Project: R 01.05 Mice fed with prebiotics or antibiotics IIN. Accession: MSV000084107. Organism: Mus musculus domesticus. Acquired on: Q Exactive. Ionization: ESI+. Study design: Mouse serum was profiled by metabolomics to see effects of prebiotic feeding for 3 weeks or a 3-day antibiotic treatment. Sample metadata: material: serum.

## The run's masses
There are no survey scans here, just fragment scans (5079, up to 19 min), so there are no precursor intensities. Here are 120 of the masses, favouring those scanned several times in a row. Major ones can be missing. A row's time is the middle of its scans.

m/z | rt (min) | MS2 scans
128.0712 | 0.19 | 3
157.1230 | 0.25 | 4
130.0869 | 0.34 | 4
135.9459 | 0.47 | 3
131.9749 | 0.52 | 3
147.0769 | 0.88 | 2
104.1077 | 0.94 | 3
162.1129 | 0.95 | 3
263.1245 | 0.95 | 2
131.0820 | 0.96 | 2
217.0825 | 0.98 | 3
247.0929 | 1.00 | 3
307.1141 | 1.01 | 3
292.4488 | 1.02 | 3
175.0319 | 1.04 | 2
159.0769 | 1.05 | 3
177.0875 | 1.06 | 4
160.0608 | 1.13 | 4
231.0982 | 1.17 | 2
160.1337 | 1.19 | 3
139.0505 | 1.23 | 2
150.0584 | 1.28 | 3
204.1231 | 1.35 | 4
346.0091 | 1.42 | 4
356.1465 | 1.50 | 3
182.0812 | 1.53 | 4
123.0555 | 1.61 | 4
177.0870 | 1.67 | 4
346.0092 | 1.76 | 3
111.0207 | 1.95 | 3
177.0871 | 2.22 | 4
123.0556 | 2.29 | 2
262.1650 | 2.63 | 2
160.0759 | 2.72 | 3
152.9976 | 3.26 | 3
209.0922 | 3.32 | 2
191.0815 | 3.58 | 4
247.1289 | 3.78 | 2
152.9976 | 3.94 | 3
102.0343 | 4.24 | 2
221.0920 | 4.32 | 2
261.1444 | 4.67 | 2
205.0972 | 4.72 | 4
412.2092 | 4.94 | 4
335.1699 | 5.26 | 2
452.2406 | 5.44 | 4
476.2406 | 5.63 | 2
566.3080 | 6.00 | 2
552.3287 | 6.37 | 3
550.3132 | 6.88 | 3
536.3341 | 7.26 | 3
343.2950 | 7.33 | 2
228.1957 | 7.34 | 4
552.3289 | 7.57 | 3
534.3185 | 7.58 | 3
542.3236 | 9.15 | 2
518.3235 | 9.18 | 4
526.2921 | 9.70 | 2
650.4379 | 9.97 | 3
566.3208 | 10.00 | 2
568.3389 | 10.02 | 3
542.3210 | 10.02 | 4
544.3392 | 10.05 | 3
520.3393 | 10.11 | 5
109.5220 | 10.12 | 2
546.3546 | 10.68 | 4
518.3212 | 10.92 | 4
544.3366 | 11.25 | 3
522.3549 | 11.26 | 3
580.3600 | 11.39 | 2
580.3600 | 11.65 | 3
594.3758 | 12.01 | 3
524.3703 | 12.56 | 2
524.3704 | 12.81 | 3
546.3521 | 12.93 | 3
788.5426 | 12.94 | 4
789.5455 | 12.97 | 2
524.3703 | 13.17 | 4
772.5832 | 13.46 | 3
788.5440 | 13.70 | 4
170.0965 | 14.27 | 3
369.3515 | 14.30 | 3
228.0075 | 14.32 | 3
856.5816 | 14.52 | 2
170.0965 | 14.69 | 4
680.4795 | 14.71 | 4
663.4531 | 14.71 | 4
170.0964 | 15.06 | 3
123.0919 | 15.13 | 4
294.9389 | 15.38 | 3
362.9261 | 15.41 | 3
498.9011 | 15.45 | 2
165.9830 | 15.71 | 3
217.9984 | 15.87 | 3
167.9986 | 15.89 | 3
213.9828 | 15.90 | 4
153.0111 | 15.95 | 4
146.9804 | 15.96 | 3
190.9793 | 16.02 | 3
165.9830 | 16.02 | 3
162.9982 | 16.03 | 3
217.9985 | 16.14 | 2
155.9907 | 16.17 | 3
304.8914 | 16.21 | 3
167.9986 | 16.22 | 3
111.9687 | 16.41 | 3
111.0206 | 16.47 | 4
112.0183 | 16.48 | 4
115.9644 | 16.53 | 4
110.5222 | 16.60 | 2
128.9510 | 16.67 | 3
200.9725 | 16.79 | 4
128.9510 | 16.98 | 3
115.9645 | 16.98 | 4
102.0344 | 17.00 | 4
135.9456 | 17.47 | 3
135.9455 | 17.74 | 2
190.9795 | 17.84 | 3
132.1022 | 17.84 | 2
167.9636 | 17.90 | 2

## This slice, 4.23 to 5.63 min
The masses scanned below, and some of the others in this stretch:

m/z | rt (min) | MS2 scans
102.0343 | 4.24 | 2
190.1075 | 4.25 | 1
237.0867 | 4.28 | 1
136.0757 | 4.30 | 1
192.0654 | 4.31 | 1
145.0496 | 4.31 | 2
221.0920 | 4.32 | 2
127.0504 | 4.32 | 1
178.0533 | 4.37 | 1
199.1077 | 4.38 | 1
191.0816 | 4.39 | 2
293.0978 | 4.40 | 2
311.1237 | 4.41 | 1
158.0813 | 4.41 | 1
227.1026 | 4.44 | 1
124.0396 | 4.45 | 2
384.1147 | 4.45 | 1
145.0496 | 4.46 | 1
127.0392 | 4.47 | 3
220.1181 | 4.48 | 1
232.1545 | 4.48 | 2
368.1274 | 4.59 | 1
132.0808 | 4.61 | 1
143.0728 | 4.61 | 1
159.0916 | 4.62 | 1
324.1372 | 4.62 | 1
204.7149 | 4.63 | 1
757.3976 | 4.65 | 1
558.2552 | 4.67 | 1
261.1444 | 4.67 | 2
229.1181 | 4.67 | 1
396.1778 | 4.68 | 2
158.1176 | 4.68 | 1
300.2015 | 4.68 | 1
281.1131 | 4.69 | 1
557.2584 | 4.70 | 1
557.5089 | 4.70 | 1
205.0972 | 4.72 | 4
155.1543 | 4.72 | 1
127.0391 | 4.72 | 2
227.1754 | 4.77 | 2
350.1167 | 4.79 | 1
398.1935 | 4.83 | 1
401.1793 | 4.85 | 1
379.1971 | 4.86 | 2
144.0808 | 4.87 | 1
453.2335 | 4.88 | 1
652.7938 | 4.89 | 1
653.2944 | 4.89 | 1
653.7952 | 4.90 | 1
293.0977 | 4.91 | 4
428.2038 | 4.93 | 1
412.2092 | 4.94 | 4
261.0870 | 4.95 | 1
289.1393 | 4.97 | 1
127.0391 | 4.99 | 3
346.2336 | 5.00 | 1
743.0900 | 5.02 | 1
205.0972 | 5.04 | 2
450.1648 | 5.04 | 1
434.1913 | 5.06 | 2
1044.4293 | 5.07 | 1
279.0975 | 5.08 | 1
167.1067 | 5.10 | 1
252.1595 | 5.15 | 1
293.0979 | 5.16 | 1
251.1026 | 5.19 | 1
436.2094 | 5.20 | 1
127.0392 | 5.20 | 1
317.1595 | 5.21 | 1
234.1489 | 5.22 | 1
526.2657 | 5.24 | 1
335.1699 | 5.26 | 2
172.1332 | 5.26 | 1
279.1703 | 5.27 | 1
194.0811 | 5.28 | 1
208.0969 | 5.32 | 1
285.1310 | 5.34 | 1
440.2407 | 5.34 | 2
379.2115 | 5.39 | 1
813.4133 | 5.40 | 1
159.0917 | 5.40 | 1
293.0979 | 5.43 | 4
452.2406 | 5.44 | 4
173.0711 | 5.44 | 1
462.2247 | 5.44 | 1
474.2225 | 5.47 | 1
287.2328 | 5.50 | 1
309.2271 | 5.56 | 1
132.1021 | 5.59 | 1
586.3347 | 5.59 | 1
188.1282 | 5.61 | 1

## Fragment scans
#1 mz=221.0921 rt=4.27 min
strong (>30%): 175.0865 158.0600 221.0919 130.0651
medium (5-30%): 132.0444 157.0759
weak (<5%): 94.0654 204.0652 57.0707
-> Likely formula C11H12N2O3 ([M+H]+, ion C11H13N2O3+). (p = 0.97).
Possible structures for C11H12N2O3 [M+H]+ (probability):
- Oxindolylalanine, NC(CC1C(=O)Nc2ccccc21)C(=O)O 44%
- O=C(O)C1CC2c3ccccc3NOC2N1 4%
- 2-(3-amino-2-oxo-3,4-dihydro-1H-quinolin-4-yl)acetic acid, NC1C(=O)Nc2ccccc2C1CC(=O)O 4%
- O=C(O)C1CC2(O)c3ccccc3NC2N1 3%
- not listed 45%
Assigned peaks:
- 221.0919: C11H13N2O3+ (precursor)
- 175.0865: C10H11N2O+
- 158.0600: C10H8NO+
- 157.0759: C10H9N2+
- 132.0444: C8H6NO+
- 130.0651: C9H8N+
- 94.0654: C6H8N+

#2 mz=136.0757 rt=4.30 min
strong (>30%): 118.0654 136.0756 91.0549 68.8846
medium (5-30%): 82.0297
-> The ion is C8H10NO+. May be an in-source fragment. (p = 1.00).
Assigned peaks:
- 136.0756: C8H10NO+ (precursor)
- 118.0654: C8H8N+
- 91.0549: C7H7+
- 82.0297: C4H4NO+

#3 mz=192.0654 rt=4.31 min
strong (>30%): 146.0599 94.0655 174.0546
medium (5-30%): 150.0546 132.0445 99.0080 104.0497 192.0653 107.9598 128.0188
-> The ion is C10H10NO3+. May be an in-source fragment. (p = 1.00).
Assigned peaks:
- 192.0653: C10H10NO3+ (precursor)
- 174.0546: C10H8NO2+
- 150.0546: C8H8NO2+
- 146.0599: C9H8NO+
- 132.0445: C8H6NO+
- 104.0497: C7H6N+
- 99.0080: C4H3O3+
- 94.0655: C6H8N+

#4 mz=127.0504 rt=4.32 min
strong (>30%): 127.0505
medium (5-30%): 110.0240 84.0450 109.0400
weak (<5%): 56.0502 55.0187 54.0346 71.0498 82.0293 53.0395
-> [M+H]+, C5H6N2O2, Cc1cnc(O)nc1O, Thymine [level 2].
Assigned peaks:
- 127.0505: C5H7N2O2+ (precursor)
- 110.0240: C5H4NO2+
- 109.0400: C5H5N2O+
- 84.0450: C4H6NO+
- 82.0293: C4H4NO+
- 56.0502: C3H6N+
- 54.0346: C3H4N+

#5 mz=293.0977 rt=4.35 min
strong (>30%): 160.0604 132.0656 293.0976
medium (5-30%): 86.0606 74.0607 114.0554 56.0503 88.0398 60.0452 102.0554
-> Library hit: EDTA; C10H16N2O8; [M+H]+; O=C(O)CN(CCN(CC(=O)O)CC(=O)O)CC(=O)O.
Assigned peaks:
- 293.0976: C10H17N2O8+ (precursor)
- 160.0604: C6H10NO4+ from *CCN(CC(=O)O)CC(=O)O
- 132.0656: C5H10NO3+
- 114.0554: C5H8NO2+
- 102.0554: C4H8NO2+
- 88.0398: C3H6NO2+
- 86.0606: C4H8NO+
- 74.0607: C3H8NO+
- 60.0452: C2H6NO+
- 56.0503: C3H6N+

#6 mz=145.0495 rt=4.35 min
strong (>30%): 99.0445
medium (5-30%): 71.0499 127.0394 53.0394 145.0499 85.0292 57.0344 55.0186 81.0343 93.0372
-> The ion is C6H9O4+. (p = 1.00).
Assigned peaks:
- 145.0499: C6H9O4+ (precursor)
- 127.0394: C6H7O3+
- 99.0445: C5H7O2+
- 85.0292: C4H5O2+
- 81.0343: C5H5O+
- 71.0499: C4H7O+
- 57.0344: C3H5O+
- 55.0186: C3H3O+
- 53.0394: C4H5+

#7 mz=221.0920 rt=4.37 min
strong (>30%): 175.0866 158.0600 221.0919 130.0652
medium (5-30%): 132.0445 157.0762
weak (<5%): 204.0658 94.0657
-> Likely formula C11H12N2O3 ([M+H]+, ion C11H13N2O3+). (p = 0.97).
Possible structures for C11H12N2O3 [M+H]+ (probability):
- Oxindolylalanine, NC(CC1C(=O)Nc2ccccc21)C(=O)O 44%
- O=C(O)C1CC2c3ccccc3NOC2N1 4%
- 2-(3-amino-2-oxo-3,4-dihydro-1H-quinolin-4-yl)acetic acid, NC1C(=O)Nc2ccccc2C1CC(=O)O 4%
- O=C(O)C1CC2(O)c3ccccc3NC2N1 3%
- not listed 45%
Assigned peaks:
- 221.0919: C11H13N2O3+ (precursor)
- 204.0658: C11H10NO3+
- 175.0866: C10H11N2O+
- 158.0600: C10H8NO+
- 157.0762: C10H9N2+
- 132.0445: C8H6NO+
- 130.0652: C9H8N+
- 94.0657: C6H8N+

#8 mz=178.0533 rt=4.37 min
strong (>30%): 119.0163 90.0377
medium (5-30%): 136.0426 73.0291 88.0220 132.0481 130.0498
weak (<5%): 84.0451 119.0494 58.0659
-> Likely formula C6H11NO3S ([M+H]+, ion C6H12NO3S+). (p = 0.99). Likely class: Carboxylic acids and derivatives.
Possible structures for C6H11NO3S [M+H]+ (probability):
- N-Acetyl-S-methyl-cysteine, CSCC(NC(C)=O)C(=O)O 38%
- not listed 62%
Assigned peaks:
- 136.0426: C4H10NO2S+
- 132.0481: C5H10NOS+
- 130.0498: C5H8NO3+
- 119.0163: C4H7O2S+
- 90.0377: C3H8NS+
- 88.0220: C3H6NS+
- 84.0451: C4H6NO+
- 73.0291: C3H5O2+
- 58.0659: C3H8N+

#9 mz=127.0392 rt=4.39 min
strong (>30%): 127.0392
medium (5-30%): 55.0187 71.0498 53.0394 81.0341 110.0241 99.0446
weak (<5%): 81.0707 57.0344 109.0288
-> The ion is C6H7O3+. (p = 1.00).
Assigned peaks:
- 127.0392: C6H7O3+ (precursor)
- 109.0288: C6H5O2+
- 99.0446: C5H7O2+
- 81.0341: C5H5O+
- 71.0498: C4H7O+
- 57.0344: C3H5O+
- 55.0187: C3H3O+
- 53.0394: C4H5+

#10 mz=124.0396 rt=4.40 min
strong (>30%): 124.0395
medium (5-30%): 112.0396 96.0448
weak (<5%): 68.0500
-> The ion is C6H6NO2+. (p = 0.98).
Possible structures for C6H5NO2 [M+H]+ (probability):
- 5-hydroxypyridine-2-carbaldehyde, O=Cc1ccc(O)cn1 7%
- 3-hydroxypyridine-2-carbaldehyde, O=Cc1ncccc1O 4%
- 4-oxo-1H-pyridine-2-carbaldehyde, O=Cc1cc(=O)cc[nH]1 4%
- [1,3]dioxolo[4,5-b]pyridine, c1cnc2c(c1)OCO2 4%
- not listed 81%
Assigned peaks:
- 124.0395: C6H6NO2+ (precursor)
- 96.0448: C5H6NO+
- 68.0500: C4H6N+

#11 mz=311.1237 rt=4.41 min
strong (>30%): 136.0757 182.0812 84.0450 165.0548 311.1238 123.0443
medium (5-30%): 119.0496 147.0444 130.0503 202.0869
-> Putatively Glutamyltyrosine (C14H18N2O6, [M+H]+): NC(CCC(O)=NC(Cc1ccc(O)cc1)C(=O)O)C(=O)O.
Assigned peaks:
- 311.1238: C14H19N2O6+ (precursor)
- 202.0869: C12H12NO2+
- 182.0812: C9H12NO3+
- 165.0548: C9H9O3+ from *C(Cc1ccc(O)cc1)C(=O)O
- 147.0444: C9H7O2+
- 136.0757: C8H10NO+ tyrosine immonium
- 130.0503: C5H8NO3+
- 123.0443: C7H7O2+
- 119.0496: C8H7O+
- 84.0450: C4H6NO+

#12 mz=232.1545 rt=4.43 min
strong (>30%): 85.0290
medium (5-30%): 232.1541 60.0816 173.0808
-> CAR 4:0, C11H21NO4, [M+H]+; acylcarnitine by its class-specific fragments.
Assigned peaks:
- 232.1541: C11H22NO4+ (precursor)
- 173.0808: C8H13O4+
- 85.0290: C4H5O2+
- 60.0816: C3H10N+

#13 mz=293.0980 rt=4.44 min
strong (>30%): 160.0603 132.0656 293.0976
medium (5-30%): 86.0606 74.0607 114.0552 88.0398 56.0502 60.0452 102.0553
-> [M+H]+, C10H16N2O8, O=C(O)CN(CCN(CC(=O)O)CC(=O)O)CC(=O)O, EDTA [level 2].
Assigned peaks:
- 293.0976: C10H17N2O8+ (precursor)
- 160.0603: C6H10NO4+ from *CCN(CC(=O)O)CC(=O)O
- 132.0656: C5H10NO3+
- 114.0552: C5H8NO2+
- 102.0553: C4H8NO2+
- 88.0398: C3H6NO2+
- 86.0606: C4H8NO+
- 74.0607: C3H8NO+
- 60.0452: C2H6NO+
- 56.0502: C3H6N+

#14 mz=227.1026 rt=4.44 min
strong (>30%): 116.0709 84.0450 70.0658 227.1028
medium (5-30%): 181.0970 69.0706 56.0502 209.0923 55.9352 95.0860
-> [M+H]+ of PyroGlu-Pro (C10H14N2O4); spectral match. O=C1CCC(C(=O)N2CCCC2C(=O)O)N1.
Assigned peaks:
- 227.1028: C10H15N2O4+ (precursor)
- 209.0923: C10H13N2O3+
- 181.0970: C9H13N2O2+
- 116.0709: C5H10NO2+
- 84.0450: C4H6NO+ from *C1CCC(=O)N1
- 70.0658: C4H8N+ pyrrolinium (proline/pyrrolidine immonium)
- 56.0502: C3H6N+

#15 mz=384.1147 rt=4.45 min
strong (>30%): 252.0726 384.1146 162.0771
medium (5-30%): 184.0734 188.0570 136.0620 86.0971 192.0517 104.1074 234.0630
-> [M+H]+, C14H17N5O8, O=C(O)CC(Nc1ncnc2c1ncn2C1OC(CO)C(O)C1O)C(=O)O, S-N6-succinyladenosine [level 2].
Assigned peaks:
- 384.1146: C14H18N5O8+ (precursor)
- 234.0630: C9H8N5O3+
- 136.0620: C5H6N5+ protonated adenine

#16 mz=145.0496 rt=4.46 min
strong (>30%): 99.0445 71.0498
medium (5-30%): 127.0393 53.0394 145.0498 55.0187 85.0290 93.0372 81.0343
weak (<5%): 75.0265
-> The ion is C6H9O4+. (p = 1.00).
Assigned peaks:
- 145.0498: C6H9O4+ (precursor)
- 127.0393: C6H7O3+
- 99.0445: C5H7O2+
- 85.0290: C4H5O2+
- 81.0343: C5H5O+
- 71.0498: C4H7O+
- 55.0187: C3H3O+
- 53.0394: C4H5+

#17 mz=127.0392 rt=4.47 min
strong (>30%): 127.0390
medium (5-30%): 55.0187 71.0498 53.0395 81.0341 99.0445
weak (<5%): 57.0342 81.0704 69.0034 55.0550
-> The ion is C6H7O3+. (p = 1.00).
Assigned peaks:
- 127.0390: C6H7O3+ (precursor)
- 99.0445: C5H7O2+
- 81.0341: C5H5O+
- 71.0498: C4H7O+
- 57.0342: C3H5O+
- 55.0550: C4H7+
- 55.0187: C3H3O+
- 53.0395: C4H5+

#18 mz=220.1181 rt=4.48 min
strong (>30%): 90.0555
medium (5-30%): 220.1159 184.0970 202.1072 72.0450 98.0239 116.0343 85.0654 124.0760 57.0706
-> [M+H]+ of pantothenic acid (C9H17NO5); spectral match. CC(C)(CO)C(O)C(=O)NCCC(=O)O.
Assigned peaks:
- 202.1072: C9H16NO4+
- 184.0970: C9H14NO3+
- 124.0760: C7H10NO+
- 116.0343: C4H6NO3+ from *C(=O)NCCC(=O)O
- 98.0239: C4H4NO2+
- 90.0555: C3H8NO2+
- 85.0654: C5H9O+
- 72.0450: C3H6NO+
- 57.0706: C4H9+

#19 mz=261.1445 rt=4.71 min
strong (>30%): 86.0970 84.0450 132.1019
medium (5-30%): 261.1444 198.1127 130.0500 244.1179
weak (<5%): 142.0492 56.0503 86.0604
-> Neutral formula C11H20N2O5 ([M+H]+); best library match gamma-Glutamylleucine, SMILES CC(C)CC(NC(=O)CCC(N)C(=O)O)C(=O)O. Regioisomers cannot be ruled out by MS2.
Assigned peaks:
- 261.1444: C11H21N2O5+ (precursor)
- 244.1179: C11H18NO5+
- 198.1127: C10H16NO3+
- 132.1019: C6H14NO2+
- 130.0500: C5H8NO3+
- 86.0970: C5H12N+
- 86.0604: C4H8NO+
- 84.0450: C4H6NO+
- 56.0503: C3H6N+

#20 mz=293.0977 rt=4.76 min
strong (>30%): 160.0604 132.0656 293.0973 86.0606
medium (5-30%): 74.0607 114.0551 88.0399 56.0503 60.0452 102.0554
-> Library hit: EDTA; C10H16N2O8; [M+H]+; O=C(O)CN(CCN(CC(=O)O)CC(=O)O)CC(=O)O.
Assigned peaks:
- 293.0973: C10H17N2O8+ (precursor)
- 160.0604: C6H10NO4+ from *CCN(CC(=O)O)CC(=O)O
- 132.0656: C5H10NO3+
- 114.0551: C5H8NO2+
- 102.0554: C4H8NO2+
- 88.0399: C3H6NO2+
- 86.0606: C4H8NO+
- 74.0607: C3H8NO+
- 60.0452: C2H6NO+
- 56.0503: C3H6N+

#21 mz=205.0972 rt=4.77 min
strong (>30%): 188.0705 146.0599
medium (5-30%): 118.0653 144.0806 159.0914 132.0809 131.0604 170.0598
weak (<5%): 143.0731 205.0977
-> Tryptophan, C11H12N2O2, [M+H]+, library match (level 2). SMILES NC(Cc1c[nH]c2ccccc12)C(=O)O Alternative with the same formula: O=C(O)CNCc1c[nH]c2ccccc12.
Assigned peaks:
- 205.0977: C11H13N2O2+ (precursor)
- 188.0705: C11H10NO2+
- 170.0598: C11H8NO+
- 159.0914: C10H11N2+
- 146.0599: C9H8NO+
- 144.0806: C10H10N+
- 132.0809: C9H10N+
- 118.0653: C8H8N+

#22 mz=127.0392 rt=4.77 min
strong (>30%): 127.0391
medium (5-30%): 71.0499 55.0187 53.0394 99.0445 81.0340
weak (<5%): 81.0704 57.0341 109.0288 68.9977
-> The ion is C6H7O3+. (p = 1.00).
Assigned peaks:
- 127.0391: C6H7O3+ (precursor)
- 109.0288: C6H5O2+
- 99.0445: C5H7O2+
- 81.0340: C5H5O+
- 71.0499: C4H7O+
- 68.9977: C3HO2+
- 57.0341: C3H5O+
- 55.0187: C3H3O+
- 53.0394: C4H5+

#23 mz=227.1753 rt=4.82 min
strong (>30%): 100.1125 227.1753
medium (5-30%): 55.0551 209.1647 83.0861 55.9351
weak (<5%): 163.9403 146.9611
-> The ion is C12H23N2O2+. (p = 1.00).
Assigned peaks:
- 227.1753: C12H23N2O2+ (precursor)
- 209.1647: C12H21N2O+
- 100.1125: C6H14N+
- 83.0861: C6H11+
- 55.0551: C4H7+

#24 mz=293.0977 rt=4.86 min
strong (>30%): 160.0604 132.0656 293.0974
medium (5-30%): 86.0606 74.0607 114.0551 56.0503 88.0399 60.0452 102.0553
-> Neutral formula C10H16N2O8 ([M+H]+); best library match EDTA, SMILES O=C(O)CN(CCN(CC(=O)O)CC(=O)O)CC(=O)O. No standard was run, so an isomer is possible.
Assigned peaks:
- 293.0974: C10H17N2O8+ (precursor)
- 160.0604: C6H10NO4+ from *CCN(CC(=O)O)CC(=O)O
- 132.0656: C5H10NO3+
- 114.0551: C5H8NO2+
- 102.0553: C4H8NO2+
- 88.0399: C3H6NO2+
- 86.0606: C4H8NO+
- 74.0607: C3H8NO+
- 60.0452: C2H6NO+
- 56.0503: C3H6N+

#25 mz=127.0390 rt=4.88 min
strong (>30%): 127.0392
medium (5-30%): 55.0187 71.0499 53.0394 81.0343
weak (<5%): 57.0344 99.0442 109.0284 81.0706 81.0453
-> The ion is C6H7O3+. (p = 1.00).
Assigned peaks:
- 127.0392: C6H7O3+ (precursor)
- 109.0284: C6H5O2+
- 99.0442: C5H7O2+
- 81.0343: C5H5O+
- 71.0499: C4H7O+
- 57.0344: C3H5O+
- 55.0187: C3H3O+
- 53.0394: C4H5+

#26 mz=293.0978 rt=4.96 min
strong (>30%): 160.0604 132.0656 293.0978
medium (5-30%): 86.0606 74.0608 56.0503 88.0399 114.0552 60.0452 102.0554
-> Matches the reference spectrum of EDTA. Formula C10H16N2O8, ion [M+H]+, structure O=C(O)CN(CCN(CC(=O)O)CC(=O)O)CC(=O)O.
Assigned peaks:
- 293.0978: C10H17N2O8+ (precursor)
- 160.0604: C6H10NO4+ from *CCN(CC(=O)O)CC(=O)O
- 132.0656: C5H10NO3+
- 114.0552: C5H8NO2+
- 102.0554: C4H8NO2+
- 88.0399: C3H6NO2+
- 86.0606: C4H8NO+
- 74.0608: C3H8NO+
- 60.0452: C2H6NO+
- 56.0503: C3H6N+

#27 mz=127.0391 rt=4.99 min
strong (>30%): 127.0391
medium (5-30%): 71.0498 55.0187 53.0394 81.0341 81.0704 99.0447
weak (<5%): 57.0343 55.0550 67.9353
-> The ion is C6H7O3+. (p = 1.00).
Assigned peaks:
- 127.0391: C6H7O3+ (precursor)
- 99.0447: C5H7O2+
- 81.0341: C5H5O+
- 71.0498: C4H7O+
- 57.0343: C3H5O+
- 55.0550: C4H7+
- 55.0187: C3H3O+
- 53.0394: C4H5+

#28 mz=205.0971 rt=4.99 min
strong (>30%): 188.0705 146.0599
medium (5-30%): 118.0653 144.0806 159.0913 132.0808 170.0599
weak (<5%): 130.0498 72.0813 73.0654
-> Tryptophan, C11H12N2O2, [M+H]+, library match (level 2). SMILES NC(Cc1c[nH]c2ccccc12)C(=O)O Could also be O=C(O)CNCc1c[nH]c2ccccc12.
Assigned peaks:
- 188.0705: C11H10NO2+
- 170.0599: C11H8NO+
- 159.0913: C10H11N2+
- 146.0599: C9H8NO+
- 144.0806: C10H10N+
- 132.0808: C9H10N+
- 118.0653: C8H8N+

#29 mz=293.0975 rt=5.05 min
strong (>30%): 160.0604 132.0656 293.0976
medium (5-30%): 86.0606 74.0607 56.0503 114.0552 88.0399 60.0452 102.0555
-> C10H16N2O8, seen as [M+H]+. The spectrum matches EDTA, O=C(O)CN(CCN(CC(=O)O)CC(=O)O)CC(=O)O (MSI level 2).
Assigned peaks:
- 293.0976: C10H17N2O8+ (precursor)
- 160.0604: C6H10NO4+ from *CCN(CC(=O)O)CC(=O)O
- 132.0656: C5H10NO3+
- 114.0552: C5H8NO2+
- 102.0555: C4H8NO2+
- 88.0399: C3H6NO2+
- 86.0606: C4H8NO+
- 74.0607: C3H8NO+
- 60.0452: C2H6NO+
- 56.0503: C3H6N+

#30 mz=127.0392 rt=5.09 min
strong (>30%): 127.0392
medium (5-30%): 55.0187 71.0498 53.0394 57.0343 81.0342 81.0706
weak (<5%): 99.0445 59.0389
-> The ion is C6H7O3+. (p = 1.00). Likely class: Pyrans.
Assigned peaks:
- 127.0392: C6H7O3+ (precursor)
- 99.0445: C5H7O2+
- 81.0342: C5H5O+
- 71.0498: C4H7O+
- 57.0343: C3H5O+
- 55.0187: C3H3O+
- 53.0394: C4H5+

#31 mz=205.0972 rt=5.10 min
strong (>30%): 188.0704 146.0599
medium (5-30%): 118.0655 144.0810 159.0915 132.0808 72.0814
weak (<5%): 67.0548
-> [M+H]+, C11H12N2O2, NC(Cc1c[nH]c2ccccc12)C(=O)O, Tryptophan [level 2] The spectrum does not separate it from O=C(O)CNCc1c[nH]c2ccccc12.
Assigned peaks:
- 188.0704: C11H10NO2+
- 159.0915: C10H11N2+
- 146.0599: C9H8NO+
- 144.0810: C10H10N+
- 132.0808: C9H10N+
- 118.0655: C8H8N+

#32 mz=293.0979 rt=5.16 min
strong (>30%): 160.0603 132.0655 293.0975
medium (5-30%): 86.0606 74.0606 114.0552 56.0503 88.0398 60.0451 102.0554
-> Neutral formula C10H16N2O8 ([M+H]+); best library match EDTA, SMILES C(CN(CC(=O)O)CC(=O)O)N(CC(=O)O)CC(=O)O.
Assigned peaks:
- 293.0975: C10H17N2O8+ (precursor)
- 160.0603: C6H10NO4+ from *CCN(CC(=O)O)CC(=O)O
- 132.0655: C5H10NO3+
- 114.0552: C5H8NO2+
- 102.0554: C4H8NO2+
- 88.0398: C3H6NO2+
- 86.0606: C4H8NO+
- 74.0606: C3H8NO+
- 60.0451: C2H6NO+
- 56.0503: C3H6N+

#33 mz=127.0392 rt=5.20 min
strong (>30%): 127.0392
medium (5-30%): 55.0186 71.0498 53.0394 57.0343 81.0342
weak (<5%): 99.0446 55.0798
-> The ion is C6H7O3+. (p = 1.00).
Assigned peaks:
- 127.0392: C6H7O3+ (precursor)
- 99.0446: C5H7O2+
- 81.0342: C5H5O+
- 71.0498: C4H7O+
- 57.0343: C3H5O+
- 55.0186: C3H3O+
- 53.0394: C4H5+

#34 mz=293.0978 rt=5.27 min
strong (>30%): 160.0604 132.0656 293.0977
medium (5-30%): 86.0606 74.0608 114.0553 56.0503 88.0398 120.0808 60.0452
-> Neutral formula C10H16N2O8 ([M+H]+); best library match EDTA, SMILES O=C(O)CN(CCN(CC(=O)O)CC(=O)O)CC(=O)O.
Assigned peaks:
- 293.0977: C10H17N2O8+ (precursor)
- 160.0604: C6H10NO4+ from *CCN(CC(=O)O)CC(=O)O
- 132.0656: C5H10NO3+
- 114.0553: C5H8NO2+
- 88.0398: C3H6NO2+
- 86.0606: C4H8NO+
- 74.0608: C3H8NO+
- 60.0452: C2H6NO+
- 56.0503: C3H6N+

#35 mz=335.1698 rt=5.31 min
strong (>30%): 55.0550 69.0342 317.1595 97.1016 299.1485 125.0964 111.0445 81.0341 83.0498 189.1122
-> Likely formula C15H26O8 ([M+H]+, ion C15H27O8+). (p = 0.77).
Assigned peaks:
- 317.1595: C15H25O7+
- 299.1485: C15H23O6+
- 189.1122: C9H17O4+
- 125.0964: C8H13O+
- 111.0445: C6H7O2+
- 97.1016: C7H13+
- 83.0498: C5H7O+
- 81.0341: C5H5O+
- 69.0342: C4H5O+
- 55.0550: C4H7+

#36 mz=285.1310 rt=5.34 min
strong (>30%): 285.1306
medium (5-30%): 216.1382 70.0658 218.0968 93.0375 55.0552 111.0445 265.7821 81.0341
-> Fragments with one fitting formula: 81.0341 C5H5O+, 70.0658 C4H8N+, 55.0552 C4H7+. No confident formula. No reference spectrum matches.

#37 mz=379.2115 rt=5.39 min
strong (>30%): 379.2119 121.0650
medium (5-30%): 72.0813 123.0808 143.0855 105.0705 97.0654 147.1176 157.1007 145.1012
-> Likely formula C21H30O6 ([M+H]+, ion C21H31O6+). (p = 0.72).
Possible structures for C21H30O6 [M+H]+ (probability):
- CC12CCC(=O)C=C1CCC1C2C(O)CC23COC(O)(CO)C2(O)CCC13 13%
- 18-hydroxycortisol, CC12CCC(=O)C=C1CCC1C2C(O)CC2(CO)C1CCC2(O)C(=O)CO 10%
- CC12CCC(=O)C=C1CCC1C2C(O)CC2(C)C1CC(O)C2C(O)C(=O)O 9%
- CC12CCC(=O)C=C1CCC1C2C(O)CC2(C)C(O)(C(=O)CO)CCC12O 8%
- CC12CCC(=O)C=C1CCC1C2C(O)CC2(C)C1CC(O)C2(O)C(=O)CO 7%
- not listed 53%
Assigned peaks:
- 379.2119: C21H31O6+ (precursor)
- 147.1176: C11H15+
- 145.1012: C11H13+
- 143.0855: C11H11+
- 123.0808: C8H11O+
- 121.0650: C8H9O+
- 105.0705: C8H9+
- 97.0654: C6H9O+

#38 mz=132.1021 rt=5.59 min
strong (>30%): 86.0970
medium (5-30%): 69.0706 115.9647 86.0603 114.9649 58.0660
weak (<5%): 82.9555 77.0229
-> Tentatively Isoleucine, CCC(C)C(N)C(=O)O or a related isomer (C6H13NO2, [M+H]+). (p = 0.52).
Assigned peaks:
- 86.0970: C5H12N+
- 86.0603: C4H8NO+
- 69.0706: C5H9+
- 58.0660: C3H8N+

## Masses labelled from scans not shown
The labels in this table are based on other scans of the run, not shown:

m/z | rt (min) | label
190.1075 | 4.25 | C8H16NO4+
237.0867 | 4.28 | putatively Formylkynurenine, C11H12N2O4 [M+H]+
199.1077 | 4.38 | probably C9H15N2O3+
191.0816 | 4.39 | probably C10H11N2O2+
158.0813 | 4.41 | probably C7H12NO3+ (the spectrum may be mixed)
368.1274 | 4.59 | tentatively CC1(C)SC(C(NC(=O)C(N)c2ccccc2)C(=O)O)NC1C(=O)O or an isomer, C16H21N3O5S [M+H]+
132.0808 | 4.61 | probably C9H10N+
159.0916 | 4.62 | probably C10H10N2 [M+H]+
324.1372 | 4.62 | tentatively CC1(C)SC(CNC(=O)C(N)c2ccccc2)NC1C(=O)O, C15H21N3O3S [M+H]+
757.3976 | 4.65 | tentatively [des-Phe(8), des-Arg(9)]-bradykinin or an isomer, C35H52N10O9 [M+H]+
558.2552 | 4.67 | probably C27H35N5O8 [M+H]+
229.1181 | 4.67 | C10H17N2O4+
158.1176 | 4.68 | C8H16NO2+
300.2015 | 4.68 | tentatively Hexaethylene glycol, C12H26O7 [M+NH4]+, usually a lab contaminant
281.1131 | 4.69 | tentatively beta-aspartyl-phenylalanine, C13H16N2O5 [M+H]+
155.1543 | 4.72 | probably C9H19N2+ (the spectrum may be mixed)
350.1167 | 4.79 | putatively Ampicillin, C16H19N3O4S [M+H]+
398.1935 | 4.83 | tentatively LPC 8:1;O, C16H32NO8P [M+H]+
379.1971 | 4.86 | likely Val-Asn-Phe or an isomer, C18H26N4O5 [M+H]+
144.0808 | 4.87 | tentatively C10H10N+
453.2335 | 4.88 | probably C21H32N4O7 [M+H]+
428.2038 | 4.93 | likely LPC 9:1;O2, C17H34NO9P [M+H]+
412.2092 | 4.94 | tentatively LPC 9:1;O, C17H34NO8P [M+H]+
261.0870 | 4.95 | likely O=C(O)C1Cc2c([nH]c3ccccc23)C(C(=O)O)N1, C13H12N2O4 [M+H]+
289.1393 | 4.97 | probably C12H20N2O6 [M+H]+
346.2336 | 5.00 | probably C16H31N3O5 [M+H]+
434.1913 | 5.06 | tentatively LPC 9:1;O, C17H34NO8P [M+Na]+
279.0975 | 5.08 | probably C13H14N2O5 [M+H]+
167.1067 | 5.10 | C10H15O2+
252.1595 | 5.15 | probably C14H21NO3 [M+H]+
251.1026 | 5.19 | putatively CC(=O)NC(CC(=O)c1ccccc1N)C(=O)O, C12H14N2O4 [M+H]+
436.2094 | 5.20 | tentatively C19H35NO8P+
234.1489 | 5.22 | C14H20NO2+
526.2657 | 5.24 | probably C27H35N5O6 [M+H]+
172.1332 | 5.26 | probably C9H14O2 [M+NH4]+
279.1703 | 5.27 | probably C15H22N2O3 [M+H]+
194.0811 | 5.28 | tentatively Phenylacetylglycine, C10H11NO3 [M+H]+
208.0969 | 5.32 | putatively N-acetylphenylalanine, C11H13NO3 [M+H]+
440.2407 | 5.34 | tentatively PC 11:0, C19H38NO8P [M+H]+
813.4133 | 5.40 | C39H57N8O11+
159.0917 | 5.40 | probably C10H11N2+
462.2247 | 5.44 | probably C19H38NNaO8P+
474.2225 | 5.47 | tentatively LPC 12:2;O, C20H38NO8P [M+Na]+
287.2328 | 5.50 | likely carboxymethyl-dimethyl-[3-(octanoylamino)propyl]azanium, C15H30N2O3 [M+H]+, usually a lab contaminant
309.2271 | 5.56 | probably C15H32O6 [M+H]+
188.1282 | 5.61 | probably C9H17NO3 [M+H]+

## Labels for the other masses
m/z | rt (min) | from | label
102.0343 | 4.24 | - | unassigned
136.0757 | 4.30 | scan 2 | C8H10NO+
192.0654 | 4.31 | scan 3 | C10H10NO3+
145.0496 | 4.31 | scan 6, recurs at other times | C6H9O4+ (perhaps background, or a peak's tail)
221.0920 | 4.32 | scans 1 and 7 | probably C11H12N2O3 [M+H]+
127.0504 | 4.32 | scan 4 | putatively Thymine, C5H6N2O2 [M+H]+
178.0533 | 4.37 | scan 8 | probably C6H11NO3S [M+H]+
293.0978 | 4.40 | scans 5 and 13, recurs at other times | putatively EDTA, C10H16N2O8 [M+H]+, usually a lab contaminant (perhaps background, or a peak's tail)
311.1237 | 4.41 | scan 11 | putatively Glutamyltyrosine, C14H18N2O6 [M+H]+
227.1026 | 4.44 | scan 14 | putatively PyroGlu-Pro, C10H14N2O4 [M+H]+
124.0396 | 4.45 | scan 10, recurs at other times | C6H6NO2+ (perhaps background, or a peak's tail)
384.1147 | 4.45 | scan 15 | putatively S-N6-succinyladenosine, C14H17N5O8 [M+H]+
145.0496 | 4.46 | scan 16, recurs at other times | C6H9O4+ (perhaps background, or a peak's tail)
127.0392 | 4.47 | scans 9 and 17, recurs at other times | C6H7O3+ (perhaps background, or a peak's tail)
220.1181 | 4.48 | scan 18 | putatively pantothenic acid, C9H17NO5 [M+H]+
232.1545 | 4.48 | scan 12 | CAR 4:0, C11H21NO4 [M+H]+
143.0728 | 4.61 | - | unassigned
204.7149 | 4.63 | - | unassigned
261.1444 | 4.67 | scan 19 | putatively gamma-Glutamylleucine or an isomer, C11H20N2O5 [M+H]+
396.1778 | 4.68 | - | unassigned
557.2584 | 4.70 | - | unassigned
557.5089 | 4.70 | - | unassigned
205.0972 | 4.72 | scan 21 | putatively Tryptophan or an isomer, C11H12N2O2 [M+H]+
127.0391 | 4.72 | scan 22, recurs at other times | C6H7O3+ (perhaps background, or a peak's tail)
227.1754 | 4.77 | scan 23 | C12H23N2O2+
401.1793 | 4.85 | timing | probably [M+Na]+ of the molecule that gives 379.1971 (likely Val-Asn-Phe or an isomer)
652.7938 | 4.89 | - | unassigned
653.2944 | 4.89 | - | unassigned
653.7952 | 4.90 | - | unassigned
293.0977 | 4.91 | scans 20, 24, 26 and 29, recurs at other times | putatively EDTA, C10H16N2O8 [M+H]+, usually a lab contaminant (perhaps background, or a peak's tail)
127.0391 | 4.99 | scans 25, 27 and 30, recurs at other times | C6H7O3+ (perhaps background, or a peak's tail)
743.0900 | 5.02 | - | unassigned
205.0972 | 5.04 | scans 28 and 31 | putatively Tryptophan or an isomer, C11H12N2O2 [M+H]+
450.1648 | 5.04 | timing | probably [M+K]+ of the molecule that gives 434.1913 (tentatively LPC 9:1;O)
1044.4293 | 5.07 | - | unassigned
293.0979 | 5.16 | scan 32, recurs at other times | putatively EDTA, C10H16N2O8 [M+H]+, usually a lab contaminant (perhaps background, or a peak's tail)
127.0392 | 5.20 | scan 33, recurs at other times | C6H7O3+ (perhaps background, or a peak's tail)
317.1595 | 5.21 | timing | probably [M+H-H2O]+ of the molecule that gives 335.1699 (C15H26O8)
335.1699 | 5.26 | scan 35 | probably C15H26O8 [M+H]+
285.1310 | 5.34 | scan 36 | unassigned
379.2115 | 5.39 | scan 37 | probably C21H30O6 [M+H]+
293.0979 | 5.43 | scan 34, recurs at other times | putatively EDTA, C10H16N2O8 [M+H]+, usually a lab contaminant (perhaps background, or a peak's tail)
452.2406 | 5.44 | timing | probably [M+H]+ of the molecule that gives 474.2225 (tentatively LPC 12:2;O)
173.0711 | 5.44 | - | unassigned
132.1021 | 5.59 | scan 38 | tentatively Isoleucine or an isomer, C6H13NO2 [M+H]+
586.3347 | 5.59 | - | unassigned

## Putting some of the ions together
- At 4.86 min, 2 masses probably come from one molecule, likely Val-Asn-Phe or an isomer (C18H26N4O5): 379.1971 [M+H]+ and 401.1793 [M+Na]+.
- At 5.06 min, 2 masses probably come from one molecule, tentatively LPC 9:1;O (C17H34NO8P): 434.1913 [M+Na]+ and 450.1648 [M+K]+.
- At 5.26 min, 2 masses probably come from one molecule, C15H26O8: 335.1699 [M+H]+ and 317.1595 [M+H-H2O]+.
- At 5.47 min, 2 masses probably come from one molecule, tentatively LPC 12:2;O (C20H38NO8P): 474.2225 [M+Na]+ and 452.2406 [M+H]+.